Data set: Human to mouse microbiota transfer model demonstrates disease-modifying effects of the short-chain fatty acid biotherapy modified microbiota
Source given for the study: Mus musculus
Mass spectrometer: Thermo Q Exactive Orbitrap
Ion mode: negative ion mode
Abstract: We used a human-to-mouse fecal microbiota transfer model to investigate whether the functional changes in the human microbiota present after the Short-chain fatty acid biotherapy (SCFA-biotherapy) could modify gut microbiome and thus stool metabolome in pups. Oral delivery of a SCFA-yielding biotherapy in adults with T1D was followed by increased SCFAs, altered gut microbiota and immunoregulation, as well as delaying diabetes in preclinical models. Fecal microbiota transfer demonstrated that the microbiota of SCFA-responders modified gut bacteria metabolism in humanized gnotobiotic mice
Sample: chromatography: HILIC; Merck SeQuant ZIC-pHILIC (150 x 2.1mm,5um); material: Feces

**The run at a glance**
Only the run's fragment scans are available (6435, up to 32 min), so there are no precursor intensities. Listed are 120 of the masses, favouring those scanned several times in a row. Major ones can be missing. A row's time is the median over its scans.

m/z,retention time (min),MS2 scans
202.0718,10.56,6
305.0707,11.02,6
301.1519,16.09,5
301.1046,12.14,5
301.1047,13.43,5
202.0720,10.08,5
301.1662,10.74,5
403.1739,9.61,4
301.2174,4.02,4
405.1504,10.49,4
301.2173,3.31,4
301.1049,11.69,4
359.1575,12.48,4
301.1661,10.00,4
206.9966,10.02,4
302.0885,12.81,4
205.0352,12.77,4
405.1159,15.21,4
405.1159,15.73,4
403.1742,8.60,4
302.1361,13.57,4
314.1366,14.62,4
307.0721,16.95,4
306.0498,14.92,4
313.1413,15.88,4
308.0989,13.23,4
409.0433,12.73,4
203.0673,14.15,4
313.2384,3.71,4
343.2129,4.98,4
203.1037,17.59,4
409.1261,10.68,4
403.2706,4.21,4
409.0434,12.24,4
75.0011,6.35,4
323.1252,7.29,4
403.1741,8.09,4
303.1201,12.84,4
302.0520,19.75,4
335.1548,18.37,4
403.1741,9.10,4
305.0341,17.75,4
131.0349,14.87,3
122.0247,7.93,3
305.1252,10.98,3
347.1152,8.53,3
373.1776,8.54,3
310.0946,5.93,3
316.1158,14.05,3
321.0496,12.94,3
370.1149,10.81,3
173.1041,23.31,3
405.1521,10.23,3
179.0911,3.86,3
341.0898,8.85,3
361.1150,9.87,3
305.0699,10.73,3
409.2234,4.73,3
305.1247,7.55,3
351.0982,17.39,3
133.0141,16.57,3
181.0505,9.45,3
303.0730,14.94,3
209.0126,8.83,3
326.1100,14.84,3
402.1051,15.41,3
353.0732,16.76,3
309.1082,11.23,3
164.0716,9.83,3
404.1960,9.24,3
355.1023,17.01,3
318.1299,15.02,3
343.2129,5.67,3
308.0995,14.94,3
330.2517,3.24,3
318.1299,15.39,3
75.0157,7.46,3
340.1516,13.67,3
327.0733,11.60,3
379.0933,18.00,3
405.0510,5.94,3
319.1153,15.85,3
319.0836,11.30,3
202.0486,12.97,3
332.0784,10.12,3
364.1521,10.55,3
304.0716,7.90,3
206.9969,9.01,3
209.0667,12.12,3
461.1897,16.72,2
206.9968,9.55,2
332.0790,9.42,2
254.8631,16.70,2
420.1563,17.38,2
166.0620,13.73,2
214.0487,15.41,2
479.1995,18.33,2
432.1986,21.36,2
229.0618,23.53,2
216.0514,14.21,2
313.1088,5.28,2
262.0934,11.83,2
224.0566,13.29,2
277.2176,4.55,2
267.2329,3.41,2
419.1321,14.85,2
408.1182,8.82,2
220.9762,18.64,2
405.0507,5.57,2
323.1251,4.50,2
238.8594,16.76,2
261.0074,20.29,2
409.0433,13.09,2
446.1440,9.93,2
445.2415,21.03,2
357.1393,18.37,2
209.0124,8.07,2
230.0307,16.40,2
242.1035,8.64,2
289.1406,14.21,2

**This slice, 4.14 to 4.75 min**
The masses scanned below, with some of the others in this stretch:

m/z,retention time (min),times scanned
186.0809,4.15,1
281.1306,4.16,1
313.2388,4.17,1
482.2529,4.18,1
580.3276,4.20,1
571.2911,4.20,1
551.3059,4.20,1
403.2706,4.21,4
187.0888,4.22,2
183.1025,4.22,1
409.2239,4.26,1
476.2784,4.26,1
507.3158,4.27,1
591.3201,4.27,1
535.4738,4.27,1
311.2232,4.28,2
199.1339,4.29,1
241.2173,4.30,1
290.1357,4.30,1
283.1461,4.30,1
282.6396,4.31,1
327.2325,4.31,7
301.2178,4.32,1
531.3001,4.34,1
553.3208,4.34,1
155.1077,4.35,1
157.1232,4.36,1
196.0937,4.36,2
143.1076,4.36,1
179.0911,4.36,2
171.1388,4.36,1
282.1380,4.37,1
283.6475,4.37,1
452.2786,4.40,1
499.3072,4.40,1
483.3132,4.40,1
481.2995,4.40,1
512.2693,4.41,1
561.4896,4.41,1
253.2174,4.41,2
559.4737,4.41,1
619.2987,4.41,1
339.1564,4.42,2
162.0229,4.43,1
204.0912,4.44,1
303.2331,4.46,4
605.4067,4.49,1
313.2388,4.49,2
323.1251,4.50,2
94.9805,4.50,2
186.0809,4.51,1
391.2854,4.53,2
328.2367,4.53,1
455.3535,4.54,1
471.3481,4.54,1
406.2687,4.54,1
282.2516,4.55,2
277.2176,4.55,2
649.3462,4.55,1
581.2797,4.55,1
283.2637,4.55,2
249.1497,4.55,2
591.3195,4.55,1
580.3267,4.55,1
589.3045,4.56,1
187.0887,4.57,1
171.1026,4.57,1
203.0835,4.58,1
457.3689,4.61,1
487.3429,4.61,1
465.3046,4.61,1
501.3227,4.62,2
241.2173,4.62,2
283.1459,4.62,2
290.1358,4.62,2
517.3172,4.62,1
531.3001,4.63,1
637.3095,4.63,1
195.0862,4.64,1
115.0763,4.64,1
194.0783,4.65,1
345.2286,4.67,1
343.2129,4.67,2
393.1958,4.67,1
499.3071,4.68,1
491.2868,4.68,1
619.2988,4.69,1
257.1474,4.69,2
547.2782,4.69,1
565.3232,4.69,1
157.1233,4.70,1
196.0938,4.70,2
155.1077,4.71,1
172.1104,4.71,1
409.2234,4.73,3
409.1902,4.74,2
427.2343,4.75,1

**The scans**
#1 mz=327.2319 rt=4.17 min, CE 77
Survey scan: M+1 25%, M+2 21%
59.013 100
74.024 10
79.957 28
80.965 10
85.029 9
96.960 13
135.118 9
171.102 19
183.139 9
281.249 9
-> Ion formula probably C22H31O2-. This spectrum alone may not be enough to confirm it.
Fragment ions:
  m/z 183.139 C11H19O2- (C11H12 lost)
  m/z 135.118 C10H15- (C12H16O2 lost)
  m/z 85.029 C4H5O2-
  m/z 59.013 C2H3O2-

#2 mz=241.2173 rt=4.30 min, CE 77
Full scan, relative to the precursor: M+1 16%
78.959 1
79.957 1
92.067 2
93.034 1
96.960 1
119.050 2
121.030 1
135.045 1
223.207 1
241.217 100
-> Ion formula probably C15H29O2-.

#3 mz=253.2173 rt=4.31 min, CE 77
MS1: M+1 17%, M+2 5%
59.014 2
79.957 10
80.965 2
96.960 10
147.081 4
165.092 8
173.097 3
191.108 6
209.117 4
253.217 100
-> Likely formula C16H30O2 ([M-H]-, ion C16H29O2-).

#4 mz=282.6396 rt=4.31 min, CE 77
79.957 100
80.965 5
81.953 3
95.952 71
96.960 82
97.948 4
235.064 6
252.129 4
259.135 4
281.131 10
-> Likely inorganic or metal-containing ion. The spectrum may be mixed.

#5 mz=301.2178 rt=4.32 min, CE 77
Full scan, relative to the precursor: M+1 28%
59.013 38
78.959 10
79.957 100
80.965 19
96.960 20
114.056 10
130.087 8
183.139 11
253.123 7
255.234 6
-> Ion formula probably C20H29O2-. Much of the strong signal is not assigned to this ion.

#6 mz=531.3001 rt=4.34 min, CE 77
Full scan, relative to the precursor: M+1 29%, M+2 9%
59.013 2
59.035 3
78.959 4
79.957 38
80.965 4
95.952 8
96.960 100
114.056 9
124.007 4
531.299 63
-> Likely formula C27H48O8S ([M-H]-, ion C27H47O8S-). Likely class: Steroids and steroid derivatives.
Chance of each structure for C27H48O8S [M-H]-:
  CC(C)C(O)CCC(C)C1CC(OS(=O)(=O)O)C2C3CC(O)C4(O)CC(O)CCC4(C)C3CCC12C, p=7%
  5b-Cyprinol sulfate, CC(CCCC(CO)COS(=O)(=O)O)C1CCC2C3C(O)CC4CC(O)CCC4(C)C3CC(O)C12C, p=7%
  CC(C)CCCC(C)C1C(OS(=O)(=O)O)C(O)C2C3CC(O)C4(O)CC(O)CCC4(C)C3CCC21C, p=5%
  CC(CCCC(CO)COS(=O)(=O)O)C1CCC2C3C(O)CC4CC(O)CCC4(C)C3C(O)CC12C, p=3%
  none of these, p=78%
Fragment ions:
  m/z 531.299 precursor
  m/z 96.960 HO4S-
  m/z 80.965 HO3S-

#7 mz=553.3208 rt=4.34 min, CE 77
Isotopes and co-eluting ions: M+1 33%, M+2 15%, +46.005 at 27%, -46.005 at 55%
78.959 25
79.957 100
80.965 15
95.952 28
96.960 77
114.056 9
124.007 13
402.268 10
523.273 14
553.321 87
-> The ion is C30H49O7S-. Another ion of the same compound would help confirm this.
Fragment ions:
  m/z 553.321 precursor
  m/z 523.273 C28H43O7S- (C2H6 lost)
  m/z 96.960 HO4S-
  m/z 80.965 HO3S-

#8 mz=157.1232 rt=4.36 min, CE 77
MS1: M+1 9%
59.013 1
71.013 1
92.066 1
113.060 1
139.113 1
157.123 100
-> Likely formula C9H18O2 ([M-H]-, ion C9H17O2-).
Fragment ions:
  m/z 157.123 precursor
  m/z 139.113 C9H15O- (H2O lost)
  m/z 113.060 C6H9O2- (C3H8 lost)
  m/z 71.013 C3H3O2- (C6H14 lost)
  m/z 59.013 C2H3O2- (C7H14 lost)

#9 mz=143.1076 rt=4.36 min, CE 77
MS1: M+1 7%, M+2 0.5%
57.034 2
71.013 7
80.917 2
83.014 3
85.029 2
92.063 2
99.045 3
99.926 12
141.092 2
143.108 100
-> Likely formula C8H16O2 ([M-H]-, ion C8H15O2-).

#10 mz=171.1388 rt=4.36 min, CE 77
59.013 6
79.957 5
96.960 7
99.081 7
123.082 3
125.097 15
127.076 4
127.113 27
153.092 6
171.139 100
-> Ion formula probably C10H19O2-. This spectrum alone may not be enough to confirm it. The spectrum may be mixed.
Fragment ions:
  m/z 171.139 precursor
  m/z 127.113 C8H15O- (C2H4O lost)
  m/z 127.076 C7H11O2- (C3H8 lost)
  m/z 125.097 C8H13O- (C2H6O lost)
  m/z 123.082 C8H11O-
  m/z 99.081 C6H11O- (C4H8O lost)
  m/z 59.013 C2H3O2- (C8H16 lost)

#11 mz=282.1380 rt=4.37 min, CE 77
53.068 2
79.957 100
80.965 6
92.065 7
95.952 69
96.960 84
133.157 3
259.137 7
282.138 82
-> Ion formula probably C11H24NO5S-. The spectrum may be mixed.
Fragment ions:
  m/z 282.138 precursor
  m/z 96.960 HO4S- (C11H23NO lost)
  m/z 80.965 HO3S-

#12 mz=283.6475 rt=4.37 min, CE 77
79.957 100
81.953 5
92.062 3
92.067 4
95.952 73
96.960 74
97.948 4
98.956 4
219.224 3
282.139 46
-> Likely inorganic or metal-containing ion. The spectrum may be mixed.

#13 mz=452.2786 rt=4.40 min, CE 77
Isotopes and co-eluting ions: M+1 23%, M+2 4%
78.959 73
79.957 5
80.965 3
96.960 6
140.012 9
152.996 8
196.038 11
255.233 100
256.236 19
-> [M-H]- of LPE 16:0, C21H44NO7P (rule-based lipid annotation). The spectrum gives chain length, not branching or attachment site.
Fragment ions:
  m/z 255.233 C16H31O2- (C5H12NO5P lost)
  m/z 196.038 C5H11NO5P-
  m/z 152.996 C3H6O5P-
  m/z 140.012 C2H7NO4P-
  m/z 78.959 O3P-

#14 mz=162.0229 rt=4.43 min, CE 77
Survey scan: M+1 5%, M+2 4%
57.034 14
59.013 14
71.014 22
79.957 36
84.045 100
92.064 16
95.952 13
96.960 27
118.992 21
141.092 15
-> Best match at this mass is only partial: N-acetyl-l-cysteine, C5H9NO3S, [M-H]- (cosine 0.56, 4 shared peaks). Ranked ion formulas (unconfirmed): C5H8NO3S- 0.56. Top candidate: [M-H]- of C5H9NO3S. Under C5H8NO3S-: assigned product ions: 84.045 C4H6NO-, 71.014 C3H3O2-, 59.013 C2H3O2-, 57.034 C3H5O-.

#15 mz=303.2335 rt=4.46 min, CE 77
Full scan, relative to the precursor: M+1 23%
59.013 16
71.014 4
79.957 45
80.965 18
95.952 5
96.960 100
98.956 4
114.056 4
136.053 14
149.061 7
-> Ion formula probably C20H31O2-. Much of the strong signal is not assigned to this ion.

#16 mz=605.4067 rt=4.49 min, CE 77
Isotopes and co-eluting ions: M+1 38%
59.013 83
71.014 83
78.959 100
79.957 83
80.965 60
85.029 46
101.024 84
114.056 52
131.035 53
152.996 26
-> Fragments with one fitting formula: 131.035 C5H7O4-, 114.056 C5H8NO2-, 101.024 C4H5O3-, 85.029 C4H5O2-, 71.014 C3H3O2-, 59.013 C2H3O2-.

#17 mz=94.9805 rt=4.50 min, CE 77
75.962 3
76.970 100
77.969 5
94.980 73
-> Likely inorganic or metal-containing ion. This scan alone may not settle the call.

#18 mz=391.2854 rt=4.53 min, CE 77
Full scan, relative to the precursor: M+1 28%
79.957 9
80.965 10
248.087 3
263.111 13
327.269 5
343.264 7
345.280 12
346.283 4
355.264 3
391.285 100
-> The ion is C24H39O4-.

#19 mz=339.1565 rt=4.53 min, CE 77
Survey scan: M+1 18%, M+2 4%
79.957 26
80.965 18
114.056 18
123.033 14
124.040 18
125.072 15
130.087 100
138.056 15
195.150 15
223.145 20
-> Ranked ion formulas (unconfirmed): C16H23N2O6- 0.20. Fragments with one fitting formula: 138.056 C7H8NO2-, 130.087 C6H12NO2-, 125.072 C6H9N2O-, 124.040 C6H6NO2-, 114.056 C5H8NO2-.

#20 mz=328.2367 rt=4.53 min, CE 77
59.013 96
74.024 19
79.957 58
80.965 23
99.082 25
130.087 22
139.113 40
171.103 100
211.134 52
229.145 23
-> Fragments with one fitting formula: 139.113 C9H15O-, 99.082 C6H11O-, 74.024 C2H4NO2-, 59.013 C2H3O2-. Commonly read as 74.024 (glycinate), though other structures fit.

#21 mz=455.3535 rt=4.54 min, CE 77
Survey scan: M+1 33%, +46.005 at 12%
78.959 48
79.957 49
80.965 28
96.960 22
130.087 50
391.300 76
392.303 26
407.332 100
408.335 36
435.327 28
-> The ion is C30H47O3-. Much of the strong signal is not assigned to this ion.

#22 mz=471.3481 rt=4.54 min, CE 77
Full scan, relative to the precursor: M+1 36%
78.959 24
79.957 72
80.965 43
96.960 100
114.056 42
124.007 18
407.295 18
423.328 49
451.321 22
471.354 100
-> Fragments with one fitting formula: 114.056 C5H8NO2-.

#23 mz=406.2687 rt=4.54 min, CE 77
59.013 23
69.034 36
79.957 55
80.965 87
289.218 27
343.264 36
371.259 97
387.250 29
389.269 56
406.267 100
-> Fragments with one fitting formula: 69.034 C4H5O-, 59.013 C2H3O2-.

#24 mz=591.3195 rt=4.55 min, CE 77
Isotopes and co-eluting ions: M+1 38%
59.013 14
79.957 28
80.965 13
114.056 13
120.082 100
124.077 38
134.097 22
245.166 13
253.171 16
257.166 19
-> Ion formula probably C29H51O10S-. Another ion of the same compound would help confirm this. Much of the strong signal is not assigned to this ion.

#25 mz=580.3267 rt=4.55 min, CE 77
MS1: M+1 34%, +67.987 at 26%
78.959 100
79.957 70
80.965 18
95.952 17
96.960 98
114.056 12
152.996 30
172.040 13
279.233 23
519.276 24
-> Fragments with one fitting formula: 114.056 C5H8NO2-.

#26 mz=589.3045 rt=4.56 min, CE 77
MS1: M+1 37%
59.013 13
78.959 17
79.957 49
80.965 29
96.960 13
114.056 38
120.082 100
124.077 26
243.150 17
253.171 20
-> Fragments with one fitting formula: 124.077 C7H10NO-, 120.082 C8H10N-, 114.056 C5H8NO2-, 59.013 C2H3O2-.

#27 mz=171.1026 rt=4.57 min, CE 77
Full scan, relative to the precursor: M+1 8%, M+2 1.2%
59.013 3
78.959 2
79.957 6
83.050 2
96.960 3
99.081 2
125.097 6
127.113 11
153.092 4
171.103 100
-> The ion is C9H15O3-.
Fragment ions:
  m/z 171.103 precursor
  m/z 153.092 C9H13O2- (H2O lost)
  m/z 127.113 C8H15O- (CO2 lost)
  m/z 125.097 C8H13O- (CH2O2 lost)
  m/z 99.081 C6H11O- (C3H4O2 lost)
  m/z 83.050 C5H7O- (C4H8O2 lost)
  m/z 59.013 C2H3O2- (C7H12O lost)

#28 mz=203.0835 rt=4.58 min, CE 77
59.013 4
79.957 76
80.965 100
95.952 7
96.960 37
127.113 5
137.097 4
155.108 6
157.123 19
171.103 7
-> Fragments with one fitting formula: 155.108 C9H15O2-, 127.113 C8H15O-. The spectrum may be mixed.

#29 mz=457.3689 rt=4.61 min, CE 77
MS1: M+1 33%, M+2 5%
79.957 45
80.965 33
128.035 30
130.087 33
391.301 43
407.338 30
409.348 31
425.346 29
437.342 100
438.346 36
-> Likely formula C30H50O3 ([M-H]-, ion C30H49O3-).

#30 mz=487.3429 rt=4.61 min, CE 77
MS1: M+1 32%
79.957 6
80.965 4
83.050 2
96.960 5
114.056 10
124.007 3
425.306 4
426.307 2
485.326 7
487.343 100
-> The ion is C30H47O5-.

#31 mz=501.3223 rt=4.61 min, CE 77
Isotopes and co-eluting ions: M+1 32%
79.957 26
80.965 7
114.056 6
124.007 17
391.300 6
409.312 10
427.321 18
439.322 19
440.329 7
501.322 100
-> The ion is C30H45O6-.
Fragment ions:
  m/z 501.322 precursor
  m/z 440.329 C29H44O3-•
  m/z 439.322 C29H43O3- (CH2O3 lost)
  m/z 427.321 C28H43O3- (C2H2O3 lost)
  m/z 409.312 C28H41O2- (C2H4O4 lost)
  m/z 391.300 C28H39O- (C2H6O5 lost)

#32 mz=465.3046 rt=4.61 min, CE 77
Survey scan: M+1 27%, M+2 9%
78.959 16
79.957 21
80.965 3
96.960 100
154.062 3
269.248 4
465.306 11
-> Likely cholesterol sulfate, CC(C)CCCC(C)C1CCC2C3CC=C4CC(OS(=O)(=O)O)CCC4(C)C3CCC12C or a close isomer (C27H46O4S, [M-H]-). Likely class: Steroids and steroid derivatives.
Chance of each structure for C27H46O4S [M-H]-:
  cholesterol sulfate, CC(C)CCCC(C)C1CCC2C3CC=C4CC(OS(=O)(=O)O)CCC4(C)C3CCC12C, p=49%
  CC(CCC(C)(C)C)C1CCC2C3CC=C4CC(OS(=O)(=O)O)CCC4(C)C3CCC12C, p=11%
  CC(C)CCCC(C)C1CC2C3CC=C4CC(OS(=O)(=O)O)CCC4(C)C3CCC2(C)C1, p=4%
  none of these, p=36%
Fragment ions:
  m/z 465.306 precursor
  m/z 269.248 C17H33O2- (C10H12O2S lost)
  m/z 96.960 HO4S-

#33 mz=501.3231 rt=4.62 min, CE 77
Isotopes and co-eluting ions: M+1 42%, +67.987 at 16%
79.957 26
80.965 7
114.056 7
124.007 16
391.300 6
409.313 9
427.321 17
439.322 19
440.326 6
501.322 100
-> The ion is C30H45O6-.

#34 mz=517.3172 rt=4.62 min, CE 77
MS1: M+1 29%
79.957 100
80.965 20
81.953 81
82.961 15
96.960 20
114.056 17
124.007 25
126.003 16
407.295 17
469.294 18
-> Likely formula C30H46O7 ([M-H]-, ion C30H45O7-).

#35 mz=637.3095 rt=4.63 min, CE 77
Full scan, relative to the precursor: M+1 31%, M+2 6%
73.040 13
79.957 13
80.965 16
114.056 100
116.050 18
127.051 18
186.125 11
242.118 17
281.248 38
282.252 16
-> Fragments with one fitting formula: 127.051 C5H7N2O2-, 116.050 C8H6N-, 114.056 C5H8NO2-, 73.040 C2H5N2O-.

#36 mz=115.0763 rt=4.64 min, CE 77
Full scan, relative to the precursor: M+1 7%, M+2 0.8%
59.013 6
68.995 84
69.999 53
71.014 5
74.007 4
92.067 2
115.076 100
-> Likely formula C6H12O2 ([M-H]-, ion C6H11O2-).

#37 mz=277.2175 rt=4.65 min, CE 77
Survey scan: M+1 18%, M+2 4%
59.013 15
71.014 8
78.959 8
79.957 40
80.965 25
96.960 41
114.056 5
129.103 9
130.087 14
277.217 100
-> Likely formula C18H30O2 ([M-H]-, ion C18H29O2-). Much of the strong signal is not assigned to this ion.

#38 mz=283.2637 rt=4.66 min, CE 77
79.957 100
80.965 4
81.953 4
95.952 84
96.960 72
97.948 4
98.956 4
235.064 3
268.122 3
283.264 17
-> Ion formula probably C18H35O2-. Much of the strong signal is not assigned to this ion. The spectrum may be mixed.

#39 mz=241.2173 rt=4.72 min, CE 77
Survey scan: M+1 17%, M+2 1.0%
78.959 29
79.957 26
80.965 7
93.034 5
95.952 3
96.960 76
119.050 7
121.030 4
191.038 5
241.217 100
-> Ion formula probably C15H29O2-. Much of the strong signal is not assigned to this ion.

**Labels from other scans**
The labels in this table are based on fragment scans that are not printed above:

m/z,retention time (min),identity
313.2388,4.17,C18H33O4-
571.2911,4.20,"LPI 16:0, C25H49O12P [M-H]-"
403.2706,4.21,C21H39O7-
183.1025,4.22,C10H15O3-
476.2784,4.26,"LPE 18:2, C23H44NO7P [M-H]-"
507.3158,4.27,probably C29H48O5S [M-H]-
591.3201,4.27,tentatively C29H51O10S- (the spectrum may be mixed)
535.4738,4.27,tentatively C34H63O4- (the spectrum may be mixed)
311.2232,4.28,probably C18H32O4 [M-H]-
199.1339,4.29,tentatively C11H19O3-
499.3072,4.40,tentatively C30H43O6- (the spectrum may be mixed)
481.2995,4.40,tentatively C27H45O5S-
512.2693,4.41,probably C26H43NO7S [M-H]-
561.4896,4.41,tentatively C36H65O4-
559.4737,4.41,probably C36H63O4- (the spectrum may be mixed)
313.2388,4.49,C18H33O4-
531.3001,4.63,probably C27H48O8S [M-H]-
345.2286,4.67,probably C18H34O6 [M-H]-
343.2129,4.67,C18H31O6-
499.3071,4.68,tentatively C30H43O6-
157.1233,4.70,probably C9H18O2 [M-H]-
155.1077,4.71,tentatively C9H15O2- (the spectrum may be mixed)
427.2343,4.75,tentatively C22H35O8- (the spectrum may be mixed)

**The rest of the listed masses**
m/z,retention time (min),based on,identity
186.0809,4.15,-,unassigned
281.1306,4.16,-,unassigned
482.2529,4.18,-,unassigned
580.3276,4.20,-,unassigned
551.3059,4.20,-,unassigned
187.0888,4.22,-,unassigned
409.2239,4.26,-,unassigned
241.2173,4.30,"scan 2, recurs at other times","tentatively C15H29O2- (perhaps background, or a peak's tail)"
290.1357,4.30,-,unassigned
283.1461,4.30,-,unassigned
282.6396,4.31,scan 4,probably an inorganic or metal-containing ion
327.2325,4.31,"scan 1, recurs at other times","tentatively C22H31O2- (perhaps background, or a peak's tail)"
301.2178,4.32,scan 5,tentatively C20H29O2- (the spectrum may be mixed)
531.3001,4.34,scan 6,probably C27H48O8S [M-H]-
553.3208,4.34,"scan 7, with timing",probably [M+HCOO]- of the molecule that gives 507.3158 (C29H48O5S)
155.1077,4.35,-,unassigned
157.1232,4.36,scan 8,probably C9H18O2 [M-H]-
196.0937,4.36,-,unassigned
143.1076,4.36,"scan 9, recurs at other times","probably C8H16O2 [M-H]- (perhaps background, or a peak's tail)"
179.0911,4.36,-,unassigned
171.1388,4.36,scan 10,tentatively C10H19O2- (the spectrum may be mixed)
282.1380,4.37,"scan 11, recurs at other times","tentatively C11H24NO5S- (the spectrum may be mixed) (perhaps background, or a peak's tail)"
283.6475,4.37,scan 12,probably an inorganic or metal-containing ion
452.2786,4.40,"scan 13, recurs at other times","LPE 16:0, C21H44NO7P [M-H]- (perhaps background, or a peak's tail)"
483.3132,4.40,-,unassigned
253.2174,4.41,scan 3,probably C16H30O2 [M-H]-
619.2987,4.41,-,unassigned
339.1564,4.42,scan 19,unassigned
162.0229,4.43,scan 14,unassigned
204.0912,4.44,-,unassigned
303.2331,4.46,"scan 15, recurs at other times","tentatively C20H31O2- (the spectrum may be mixed) (perhaps background, or a peak's tail)"
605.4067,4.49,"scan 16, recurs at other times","unassigned (perhaps background, or a peak's tail)"
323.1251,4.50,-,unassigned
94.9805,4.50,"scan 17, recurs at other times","probably an inorganic or metal-containing ion (perhaps background, or a peak's tail)"
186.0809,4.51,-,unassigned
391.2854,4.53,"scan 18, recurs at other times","probably C24H39O4- (perhaps background, or a peak's tail)"
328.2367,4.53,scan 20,unassigned
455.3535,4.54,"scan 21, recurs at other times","probably C30H47O3- (the spectrum may be mixed) (perhaps background, or a peak's tail)"
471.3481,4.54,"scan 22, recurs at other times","unassigned (perhaps background, or a peak's tail)"
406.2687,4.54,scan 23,unassigned
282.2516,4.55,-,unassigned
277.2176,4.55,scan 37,probably C18H30O2 [M-H]- (the spectrum may be mixed)
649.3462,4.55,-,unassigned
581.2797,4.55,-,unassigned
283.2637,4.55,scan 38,tentatively C18H35O2- (the spectrum may be mixed)
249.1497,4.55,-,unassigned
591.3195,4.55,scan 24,tentatively C29H51O10S- (the spectrum may be mixed)
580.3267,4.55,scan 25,unassigned
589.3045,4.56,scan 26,unassigned
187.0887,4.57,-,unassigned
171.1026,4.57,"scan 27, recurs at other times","C9H15O3- (perhaps background, or a peak's tail)"
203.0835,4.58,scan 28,unassigned
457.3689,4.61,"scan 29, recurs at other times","probably C30H50O3 [M-H]- (perhaps background, or a peak's tail)"
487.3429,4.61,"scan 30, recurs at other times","probably C30H47O5- (perhaps background, or a peak's tail)"
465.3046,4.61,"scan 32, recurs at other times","likely cholesterol sulfate or an isomer, C27H46O4S [M-H]- (perhaps background, or a peak's tail)"
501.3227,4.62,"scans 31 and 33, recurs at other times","C30H45O6- (perhaps background, or a peak's tail)"
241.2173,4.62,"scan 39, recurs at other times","tentatively C15H29O2- (the spectrum may be mixed) (perhaps background, or a peak's tail)"
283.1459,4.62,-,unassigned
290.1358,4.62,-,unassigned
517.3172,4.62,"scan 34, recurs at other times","probably C30H46O7 [M-H]- (perhaps background, or a peak's tail)"
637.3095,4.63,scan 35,unassigned
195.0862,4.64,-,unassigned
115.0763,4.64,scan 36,probably C6H12O2 [M-H]-
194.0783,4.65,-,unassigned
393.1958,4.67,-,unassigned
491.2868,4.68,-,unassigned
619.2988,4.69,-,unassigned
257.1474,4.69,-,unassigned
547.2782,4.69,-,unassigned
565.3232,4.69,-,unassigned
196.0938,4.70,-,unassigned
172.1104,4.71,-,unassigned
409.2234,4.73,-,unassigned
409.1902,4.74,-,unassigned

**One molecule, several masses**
- At 4.27 min, 2 masses probably come from one molecule, C29H48O5S: 507.3158 [M-H]- and 553.3208 [M+HCOO]-.